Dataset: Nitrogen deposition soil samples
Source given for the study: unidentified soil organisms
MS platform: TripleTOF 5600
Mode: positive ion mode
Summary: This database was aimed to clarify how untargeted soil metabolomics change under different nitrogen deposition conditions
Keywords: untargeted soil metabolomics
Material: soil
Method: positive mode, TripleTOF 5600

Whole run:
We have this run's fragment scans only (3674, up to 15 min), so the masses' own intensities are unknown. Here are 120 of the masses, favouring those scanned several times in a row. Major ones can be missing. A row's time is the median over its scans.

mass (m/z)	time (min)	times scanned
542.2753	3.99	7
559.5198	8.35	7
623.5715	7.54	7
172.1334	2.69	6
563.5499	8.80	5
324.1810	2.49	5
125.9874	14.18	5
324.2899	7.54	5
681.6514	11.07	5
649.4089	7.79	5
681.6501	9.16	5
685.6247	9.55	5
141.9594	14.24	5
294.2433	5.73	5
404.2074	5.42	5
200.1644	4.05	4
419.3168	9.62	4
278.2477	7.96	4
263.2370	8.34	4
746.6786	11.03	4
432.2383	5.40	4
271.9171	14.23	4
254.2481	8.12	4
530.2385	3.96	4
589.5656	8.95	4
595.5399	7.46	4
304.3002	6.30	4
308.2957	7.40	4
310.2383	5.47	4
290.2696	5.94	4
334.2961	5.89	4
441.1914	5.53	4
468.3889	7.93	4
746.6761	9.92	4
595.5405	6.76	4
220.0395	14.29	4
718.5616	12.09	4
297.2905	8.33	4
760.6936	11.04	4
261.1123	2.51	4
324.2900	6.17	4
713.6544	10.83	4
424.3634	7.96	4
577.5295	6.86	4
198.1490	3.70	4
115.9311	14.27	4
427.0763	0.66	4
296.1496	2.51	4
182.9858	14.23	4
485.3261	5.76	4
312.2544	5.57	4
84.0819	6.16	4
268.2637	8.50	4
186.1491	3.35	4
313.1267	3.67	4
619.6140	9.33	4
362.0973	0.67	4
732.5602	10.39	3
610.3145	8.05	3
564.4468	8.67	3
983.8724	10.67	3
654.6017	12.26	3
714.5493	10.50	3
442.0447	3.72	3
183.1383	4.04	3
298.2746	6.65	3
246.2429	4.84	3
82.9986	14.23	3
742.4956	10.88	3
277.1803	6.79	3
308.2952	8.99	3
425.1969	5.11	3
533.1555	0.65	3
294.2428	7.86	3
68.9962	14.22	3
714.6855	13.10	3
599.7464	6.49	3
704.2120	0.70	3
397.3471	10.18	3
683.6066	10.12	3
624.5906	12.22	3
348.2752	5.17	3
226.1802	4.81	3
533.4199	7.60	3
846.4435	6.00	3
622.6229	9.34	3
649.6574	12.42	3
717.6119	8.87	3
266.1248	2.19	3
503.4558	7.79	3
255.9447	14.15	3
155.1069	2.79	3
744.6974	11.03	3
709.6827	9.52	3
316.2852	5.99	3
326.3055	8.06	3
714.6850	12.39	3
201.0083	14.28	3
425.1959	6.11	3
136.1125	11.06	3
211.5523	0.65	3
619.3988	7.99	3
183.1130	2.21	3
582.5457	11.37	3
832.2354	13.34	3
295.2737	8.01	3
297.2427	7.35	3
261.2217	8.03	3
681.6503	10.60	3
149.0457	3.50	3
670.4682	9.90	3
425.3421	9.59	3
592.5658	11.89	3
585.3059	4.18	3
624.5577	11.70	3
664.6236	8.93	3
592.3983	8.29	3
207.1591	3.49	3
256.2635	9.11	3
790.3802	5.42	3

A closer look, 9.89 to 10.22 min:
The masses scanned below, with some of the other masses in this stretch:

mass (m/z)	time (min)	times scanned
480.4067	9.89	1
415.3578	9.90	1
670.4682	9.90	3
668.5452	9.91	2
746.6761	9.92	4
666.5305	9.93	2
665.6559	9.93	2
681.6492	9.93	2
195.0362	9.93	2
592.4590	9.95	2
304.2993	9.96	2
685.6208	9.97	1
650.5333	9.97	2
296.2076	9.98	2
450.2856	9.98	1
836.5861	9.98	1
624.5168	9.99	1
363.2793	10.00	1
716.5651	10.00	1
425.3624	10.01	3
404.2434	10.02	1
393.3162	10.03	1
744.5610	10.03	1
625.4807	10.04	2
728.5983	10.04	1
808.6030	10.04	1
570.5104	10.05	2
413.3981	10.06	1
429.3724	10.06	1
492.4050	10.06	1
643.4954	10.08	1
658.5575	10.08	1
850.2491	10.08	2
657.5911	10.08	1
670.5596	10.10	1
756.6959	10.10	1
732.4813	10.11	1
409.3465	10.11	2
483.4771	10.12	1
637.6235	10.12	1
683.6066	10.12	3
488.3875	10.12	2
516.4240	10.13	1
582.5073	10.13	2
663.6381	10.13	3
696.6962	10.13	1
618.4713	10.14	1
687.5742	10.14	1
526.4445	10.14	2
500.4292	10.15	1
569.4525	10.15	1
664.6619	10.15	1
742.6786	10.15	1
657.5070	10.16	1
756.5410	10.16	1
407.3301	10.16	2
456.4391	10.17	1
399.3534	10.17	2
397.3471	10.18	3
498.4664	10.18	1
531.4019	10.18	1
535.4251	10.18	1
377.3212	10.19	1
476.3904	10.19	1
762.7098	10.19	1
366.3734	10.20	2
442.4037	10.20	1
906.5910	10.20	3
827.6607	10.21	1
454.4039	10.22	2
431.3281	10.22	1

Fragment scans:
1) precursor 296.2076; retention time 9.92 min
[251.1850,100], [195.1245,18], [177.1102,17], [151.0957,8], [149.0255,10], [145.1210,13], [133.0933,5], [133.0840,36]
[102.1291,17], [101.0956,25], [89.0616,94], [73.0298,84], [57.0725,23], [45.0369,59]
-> Losses from the precursor: CH3NO to 251.1850. By mass alone: 102.1291 C6H16N+, 73.0298 C3H5O2+.

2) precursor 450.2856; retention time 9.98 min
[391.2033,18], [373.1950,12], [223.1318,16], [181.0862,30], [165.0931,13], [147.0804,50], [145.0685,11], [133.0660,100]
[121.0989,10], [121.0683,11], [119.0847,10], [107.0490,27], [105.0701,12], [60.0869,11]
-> Likely formula C25H36O6 ([M+NH4]+, ion C25H40NO6+). Estimated probability 0.98. Class: Benzene and substituted derivatives.
Assigned peaks:
  105.0701 C8H9+
  107.0490 C7H7O+
  119.0847 C9H11+
  133.0660 C9H9O+
  147.0804 C10H11O+
  181.0862 C10H13O3+
  223.1318 C13H19O3+

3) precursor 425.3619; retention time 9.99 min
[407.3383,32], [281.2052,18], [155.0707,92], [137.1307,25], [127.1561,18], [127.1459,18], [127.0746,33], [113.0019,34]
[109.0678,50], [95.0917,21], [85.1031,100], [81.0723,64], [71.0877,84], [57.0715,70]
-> Composition C26H49O4+; not identified further. This scan alone may not settle the call.

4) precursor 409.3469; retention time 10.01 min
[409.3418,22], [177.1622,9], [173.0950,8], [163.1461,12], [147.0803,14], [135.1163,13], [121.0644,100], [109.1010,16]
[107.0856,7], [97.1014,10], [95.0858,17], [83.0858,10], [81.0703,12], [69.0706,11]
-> Likely formula C29H44O ([M+H]+, ion C29H45O+). Estimated probability 0.91. Class: Steroids and steroid derivatives.
Assigned peaks:
  69.0706 C5H9+
  81.0703 C6H9+
  83.0858 C6H11+
  95.0858 C7H11+
  97.1014 C7H13+
  107.0856 C8H11+
  109.1010 C8H13+
  121.0644 C8H9O+
  135.1163 C10H15+
  147.0803 C10H11O+
  173.0950 C12H13O+
Possible structures for C29H44O [M+H]+ (probability):
  C=C(C)C(CC)CCC(C)C1CCC2C3CCC4=CC(=O)C=CC4(C)C3CCC12C (in silico), p=14%
  something else, p=86%

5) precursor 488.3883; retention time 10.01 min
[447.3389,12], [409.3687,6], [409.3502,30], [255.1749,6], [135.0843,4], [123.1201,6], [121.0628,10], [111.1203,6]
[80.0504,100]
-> Best ion formula, uncertain: C34H50NO+. Estimated probability 0.80.
Assigned peaks:
  80.0504 C5H6N+
  255.1749 C18H23O+
  409.3502 C29H45O+ (loss of C5H5N)

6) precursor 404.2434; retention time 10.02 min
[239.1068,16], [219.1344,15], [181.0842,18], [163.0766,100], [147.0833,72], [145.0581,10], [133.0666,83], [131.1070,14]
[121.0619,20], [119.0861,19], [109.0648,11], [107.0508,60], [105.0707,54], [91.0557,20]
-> Composition C23H34NO5+; not identified further. Estimated probability 0.98.
Assigned peaks:
  91.0557 C7H7+
  105.0707 C8H9+
  107.0508 C7H7O+
  109.0648 C7H9O+
  119.0861 C9H11+
  131.1070 C7H15O2+
  133.0666 C9H9O+
  163.0766 C10H11O2+

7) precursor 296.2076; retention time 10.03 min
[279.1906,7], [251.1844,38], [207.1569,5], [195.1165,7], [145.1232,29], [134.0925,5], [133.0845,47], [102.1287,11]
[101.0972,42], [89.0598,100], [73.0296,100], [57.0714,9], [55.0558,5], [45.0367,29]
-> Likely formula C13H26O6 ([M+NH4]+, ion C13H30NO6+). Estimated probability 0.92.
Assigned peaks:
  55.0558 C4H7+
  57.0714 C4H9+
  73.0296 C3H5O2+
  89.0598 C4H9O2+
  101.0972 C6H13O+
  145.1232 C8H17O2+
  251.1844 C12H27O5+ (loss of CH3NO)
Possible structures for C13H26O6 [M+NH4]+ (probability):
  CCCCOCCOCCOCCOCCOC=O (in silico), p=22%
  something else, p=78%

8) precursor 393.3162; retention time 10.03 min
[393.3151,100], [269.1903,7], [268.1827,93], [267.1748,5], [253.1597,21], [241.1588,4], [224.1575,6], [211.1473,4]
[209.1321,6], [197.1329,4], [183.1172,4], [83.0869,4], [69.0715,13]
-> Composition C28H41O+; not identified further. Estimated probability 0.95.
Assigned peaks:
  69.0715 C5H9+
  83.0869 C6H11+
  183.1172 C14H15+
  197.1329 C15H17+
  209.1321 C16H17+
  211.1473 C16H19+
  241.1588 C17H21O+
  253.1597 C18H21O+
  267.1748 C19H23O+
  269.1903 C19H25O+
  393.3151 precursor

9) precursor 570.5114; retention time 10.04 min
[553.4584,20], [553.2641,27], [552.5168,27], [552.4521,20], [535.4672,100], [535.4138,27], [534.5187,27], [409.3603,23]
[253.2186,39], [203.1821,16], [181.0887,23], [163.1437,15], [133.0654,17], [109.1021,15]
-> Best ion formula, uncertain: C34H68NO5+.

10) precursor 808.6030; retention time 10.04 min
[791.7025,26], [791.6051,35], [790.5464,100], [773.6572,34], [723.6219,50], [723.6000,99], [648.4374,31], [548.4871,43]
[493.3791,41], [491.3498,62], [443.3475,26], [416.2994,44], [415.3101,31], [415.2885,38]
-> No confident match or formula.

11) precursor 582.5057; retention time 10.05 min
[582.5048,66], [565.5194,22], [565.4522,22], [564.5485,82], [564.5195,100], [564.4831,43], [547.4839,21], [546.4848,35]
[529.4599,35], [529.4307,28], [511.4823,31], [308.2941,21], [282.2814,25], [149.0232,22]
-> Best ion formula, uncertain: C35H68NO5+. This scan alone may not settle the call.

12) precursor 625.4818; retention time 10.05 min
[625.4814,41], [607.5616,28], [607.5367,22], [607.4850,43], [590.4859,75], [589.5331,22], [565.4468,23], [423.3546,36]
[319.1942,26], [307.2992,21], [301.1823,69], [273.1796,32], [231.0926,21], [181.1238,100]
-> Unknown.

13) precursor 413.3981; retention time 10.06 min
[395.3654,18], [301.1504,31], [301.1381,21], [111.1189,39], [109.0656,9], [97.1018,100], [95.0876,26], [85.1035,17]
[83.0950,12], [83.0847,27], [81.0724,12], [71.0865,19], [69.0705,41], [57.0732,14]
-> By mass alone: 97.1018 C7H13+, 83.0847 C6H11+, 71.0865 C5H11+, 69.0705 C5H9+.

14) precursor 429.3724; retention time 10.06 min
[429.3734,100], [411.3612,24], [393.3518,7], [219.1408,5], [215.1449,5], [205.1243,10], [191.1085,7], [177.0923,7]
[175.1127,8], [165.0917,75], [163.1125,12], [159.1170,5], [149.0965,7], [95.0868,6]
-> Composition C29H49O2+; not identified further. Estimated probability 0.91.
Assigned peaks:
  95.0868 C7H11+
  149.0965 C10H13O+
  159.1170 C12H15+
  163.1125 C11H15O+
  165.0917 C10H13O2+
  175.1127 C12H15O+
  177.0923 C11H13O2+
  191.1085 C12H15O2+
  205.1243 C13H17O2+
  215.1449 C15H19O+
  393.3518 C29H45+ (loss of 2 H2O)
  411.3612 C29H47O+ (loss of H2O)
  429.3734 precursor

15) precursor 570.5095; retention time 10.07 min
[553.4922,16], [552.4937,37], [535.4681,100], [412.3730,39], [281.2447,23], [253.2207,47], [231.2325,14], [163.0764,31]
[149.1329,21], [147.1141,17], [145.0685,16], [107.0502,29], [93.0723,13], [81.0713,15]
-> By mass alone: 149.1329 C11H17+, 81.0713 C6H9+.

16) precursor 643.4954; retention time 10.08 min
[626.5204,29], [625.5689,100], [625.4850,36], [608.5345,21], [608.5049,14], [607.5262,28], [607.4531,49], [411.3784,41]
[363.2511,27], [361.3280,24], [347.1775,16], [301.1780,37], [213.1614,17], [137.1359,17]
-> Best ion formula, uncertain: C40H67O6+.

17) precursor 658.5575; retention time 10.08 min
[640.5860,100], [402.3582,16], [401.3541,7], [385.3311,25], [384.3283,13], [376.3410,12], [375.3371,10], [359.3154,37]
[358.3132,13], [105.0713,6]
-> Composition C40H77KNO3+; not identified further. This ion alone may not settle the call. Some main peaks are unassigned, so the spectrum may be mixed.

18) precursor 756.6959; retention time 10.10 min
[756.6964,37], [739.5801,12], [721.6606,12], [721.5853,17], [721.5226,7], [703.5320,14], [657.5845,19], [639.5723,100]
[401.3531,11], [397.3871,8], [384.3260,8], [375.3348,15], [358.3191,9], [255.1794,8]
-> Losses from the precursor: H2O + NH3 to 721.6606.

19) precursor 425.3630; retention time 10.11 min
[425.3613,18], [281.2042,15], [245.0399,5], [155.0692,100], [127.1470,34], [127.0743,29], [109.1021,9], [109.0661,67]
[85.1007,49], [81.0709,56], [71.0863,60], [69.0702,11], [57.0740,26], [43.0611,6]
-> [M+H]+, C26H48O4, CC(C)CCCCCCOC(=O)C1CCCCC1C(=O)OCCCCCCC(C)C, DINCH [level 2] Isomers are not excluded.
Assigned peaks:
  71.0863 C5H11+
  81.0709 C6H9+
  85.1007 C6H13+
  109.0661 C7H9O+
  127.0743 C7H11O2+
  127.1470 C9H19+
  155.0692 C8H11O3+
  425.3613 precursor

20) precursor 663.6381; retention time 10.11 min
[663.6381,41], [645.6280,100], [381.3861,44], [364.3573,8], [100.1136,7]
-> Likely formula C42H82N2O3 ([M+H]+, ion C42H83N2O3+). Estimated probability 0.76.
Assigned peaks:
  100.1136 C6H14N+
  364.3573 C24H46NO+
  381.3861 C24H49N2O+
  645.6280 C42H81N2O2+ (loss of H2O)
  663.6381 precursor
Possible structures (probability):
  CCCCCCC(O)CCCCCCCCCCC(=O)NCCCCCCNC(=O)CCCCCCCCCCC(O)CCCCCC as [M+H-H2O]+, p=6%
  CCCCCCCCC=CCCCCCCCC(=O)NCCCCCCNC(=O)CCCCCCCCCCC(O)CCCCCC as [M+H]+ (in silico), p=6%
  something else, p=88%

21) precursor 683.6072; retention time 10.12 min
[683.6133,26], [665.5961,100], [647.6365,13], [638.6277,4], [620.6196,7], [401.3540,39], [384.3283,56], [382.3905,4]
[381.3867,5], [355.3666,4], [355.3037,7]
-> Losses from the precursor: H2O to 665.5961. Tentative formulas, best first: C44H79N2O3+ 0.27.

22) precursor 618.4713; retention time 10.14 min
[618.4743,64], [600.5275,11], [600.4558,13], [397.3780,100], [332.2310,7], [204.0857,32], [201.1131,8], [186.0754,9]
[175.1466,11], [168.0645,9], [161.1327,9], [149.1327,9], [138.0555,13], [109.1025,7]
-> Composition C37H64NO6+; not identified further. This scan alone may not settle the call.

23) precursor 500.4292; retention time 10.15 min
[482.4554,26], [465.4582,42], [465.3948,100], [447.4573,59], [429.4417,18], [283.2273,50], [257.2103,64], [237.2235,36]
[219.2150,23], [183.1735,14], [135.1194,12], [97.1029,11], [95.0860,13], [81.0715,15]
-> Fragments are those of a diacylglycerol. Mass fits DG 12:0_14:1, C29H54O5, as [M+NH4]+. Chain lengths come from the fragments; sn-positions and double-bond positions are open.
Assigned peaks:
  81.0715 C6H9+
  95.0860 C7H11+
  97.1029 C7H13+
  183.1735 C12H23O+
  237.2235 C16H29O+
  257.2103 C15H29O3+
  283.2273 C17H31O3+
  465.3948 C29H53O4+ (loss of H2O + NH3)

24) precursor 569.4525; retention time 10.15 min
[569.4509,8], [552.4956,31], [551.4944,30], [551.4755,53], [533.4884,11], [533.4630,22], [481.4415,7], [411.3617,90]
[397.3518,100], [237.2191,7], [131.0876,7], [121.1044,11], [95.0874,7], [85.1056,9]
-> Unassigned.

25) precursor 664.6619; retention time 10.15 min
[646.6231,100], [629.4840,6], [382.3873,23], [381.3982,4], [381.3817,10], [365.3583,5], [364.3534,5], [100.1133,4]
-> Tentative formulas, best first: C43H86NO3+ 0.58. If right, neutral C43H85NO3, [M+H]+.

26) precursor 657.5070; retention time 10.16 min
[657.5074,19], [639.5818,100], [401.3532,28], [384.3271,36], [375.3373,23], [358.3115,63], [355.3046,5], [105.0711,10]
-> Composition C39H70NaO6+; not identified further. This ion alone may not settle the call. Some main peaks are unassigned, so the spectrum may be mixed.

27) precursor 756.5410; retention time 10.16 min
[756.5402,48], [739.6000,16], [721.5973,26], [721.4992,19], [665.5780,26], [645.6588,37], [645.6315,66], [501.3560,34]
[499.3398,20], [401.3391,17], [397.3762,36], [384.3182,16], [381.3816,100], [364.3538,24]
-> Unknown.

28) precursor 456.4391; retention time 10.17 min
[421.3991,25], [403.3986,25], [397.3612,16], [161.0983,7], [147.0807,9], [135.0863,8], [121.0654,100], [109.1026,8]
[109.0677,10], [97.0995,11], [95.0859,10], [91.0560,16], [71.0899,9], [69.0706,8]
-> By mass alone: 109.1026 C8H13+, 95.0859 C7H11+, 69.0706 C5H9+. Tentative formulas, best first: C28H58NO3+ 0.24.

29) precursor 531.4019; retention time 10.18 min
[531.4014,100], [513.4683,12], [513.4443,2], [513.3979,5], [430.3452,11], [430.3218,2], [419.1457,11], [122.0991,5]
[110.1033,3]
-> Composition C31H56NaO5+; not identified further. This ion alone may not settle the call.

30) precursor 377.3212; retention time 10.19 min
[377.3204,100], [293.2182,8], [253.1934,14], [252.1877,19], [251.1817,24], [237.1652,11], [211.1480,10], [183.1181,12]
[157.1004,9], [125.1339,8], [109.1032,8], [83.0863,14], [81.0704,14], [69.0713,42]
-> Best ion formula, uncertain: C28H41+. Estimated probability 0.79.
Assigned peaks:
  69.0713 C5H9+
  81.0704 C6H9+
  83.0863 C6H11+
  125.1339 C9H17+
  157.1004 C12H13+
  183.1181 C14H15+
  211.1480 C16H19+
  237.1652 C18H21+
  251.1817 C19H23+
  253.1934 C19H25+
  377.3204 precursor

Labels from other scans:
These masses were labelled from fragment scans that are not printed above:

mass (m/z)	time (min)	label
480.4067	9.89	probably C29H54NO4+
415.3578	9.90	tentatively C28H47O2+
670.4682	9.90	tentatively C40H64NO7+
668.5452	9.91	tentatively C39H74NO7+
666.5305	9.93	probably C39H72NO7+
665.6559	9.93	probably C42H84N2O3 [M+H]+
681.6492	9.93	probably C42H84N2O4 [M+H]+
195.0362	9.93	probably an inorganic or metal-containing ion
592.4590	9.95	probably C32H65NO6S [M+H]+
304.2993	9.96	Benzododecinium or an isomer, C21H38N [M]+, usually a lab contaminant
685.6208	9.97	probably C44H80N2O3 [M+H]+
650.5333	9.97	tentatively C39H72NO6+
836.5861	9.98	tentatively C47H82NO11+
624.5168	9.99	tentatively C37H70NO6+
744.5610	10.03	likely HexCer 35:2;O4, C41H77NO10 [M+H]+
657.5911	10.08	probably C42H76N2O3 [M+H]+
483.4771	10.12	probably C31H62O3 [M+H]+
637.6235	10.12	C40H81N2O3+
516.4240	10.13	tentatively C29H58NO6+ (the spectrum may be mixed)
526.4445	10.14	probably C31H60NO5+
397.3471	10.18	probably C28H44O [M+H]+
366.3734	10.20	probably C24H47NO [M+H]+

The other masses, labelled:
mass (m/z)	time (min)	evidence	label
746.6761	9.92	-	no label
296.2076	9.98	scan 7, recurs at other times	probably C13H26O6 [M+NH4]+ (perhaps background, or a peak's tail)
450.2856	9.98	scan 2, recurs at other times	probably C25H36O6 [M+NH4]+ (perhaps background, or a peak's tail)
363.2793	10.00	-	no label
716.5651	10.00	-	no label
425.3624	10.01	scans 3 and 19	putatively DINCH, C26H48O4 [M+H]+, usually a lab contaminant
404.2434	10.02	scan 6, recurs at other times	C23H34NO5+ (perhaps background, or a peak's tail)
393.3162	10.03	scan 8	C28H41O+
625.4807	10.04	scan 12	no label
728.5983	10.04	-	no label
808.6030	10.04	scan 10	no label
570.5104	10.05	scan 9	tentatively C34H68NO5+
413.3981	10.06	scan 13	no label
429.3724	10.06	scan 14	C29H49O2+
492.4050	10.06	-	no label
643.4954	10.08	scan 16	tentatively C40H67O6+
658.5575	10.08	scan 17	probably C40H77KNO3+ (the spectrum may be mixed)
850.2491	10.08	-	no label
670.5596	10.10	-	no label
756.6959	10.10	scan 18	no label
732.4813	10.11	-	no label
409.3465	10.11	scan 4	probably C29H44O [M+H]+
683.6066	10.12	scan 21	no label
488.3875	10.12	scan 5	tentatively C34H50NO+
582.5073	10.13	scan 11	tentatively C35H68NO5+
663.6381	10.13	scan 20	probably C42H82N2O3 [M+H]+
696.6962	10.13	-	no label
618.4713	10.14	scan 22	probably C37H64NO6+
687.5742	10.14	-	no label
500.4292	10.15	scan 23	DG 12:0_14:1, C29H54O5 [M+NH4]+
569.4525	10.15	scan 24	no label
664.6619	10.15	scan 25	no label
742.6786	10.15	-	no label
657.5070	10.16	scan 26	probably C39H70NaO6+ (the spectrum may be mixed)
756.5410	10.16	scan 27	no label
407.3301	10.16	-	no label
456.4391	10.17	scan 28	no label
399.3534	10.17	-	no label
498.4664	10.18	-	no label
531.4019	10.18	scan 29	probably C31H56NaO5+
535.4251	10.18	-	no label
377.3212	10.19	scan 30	tentatively C28H41+
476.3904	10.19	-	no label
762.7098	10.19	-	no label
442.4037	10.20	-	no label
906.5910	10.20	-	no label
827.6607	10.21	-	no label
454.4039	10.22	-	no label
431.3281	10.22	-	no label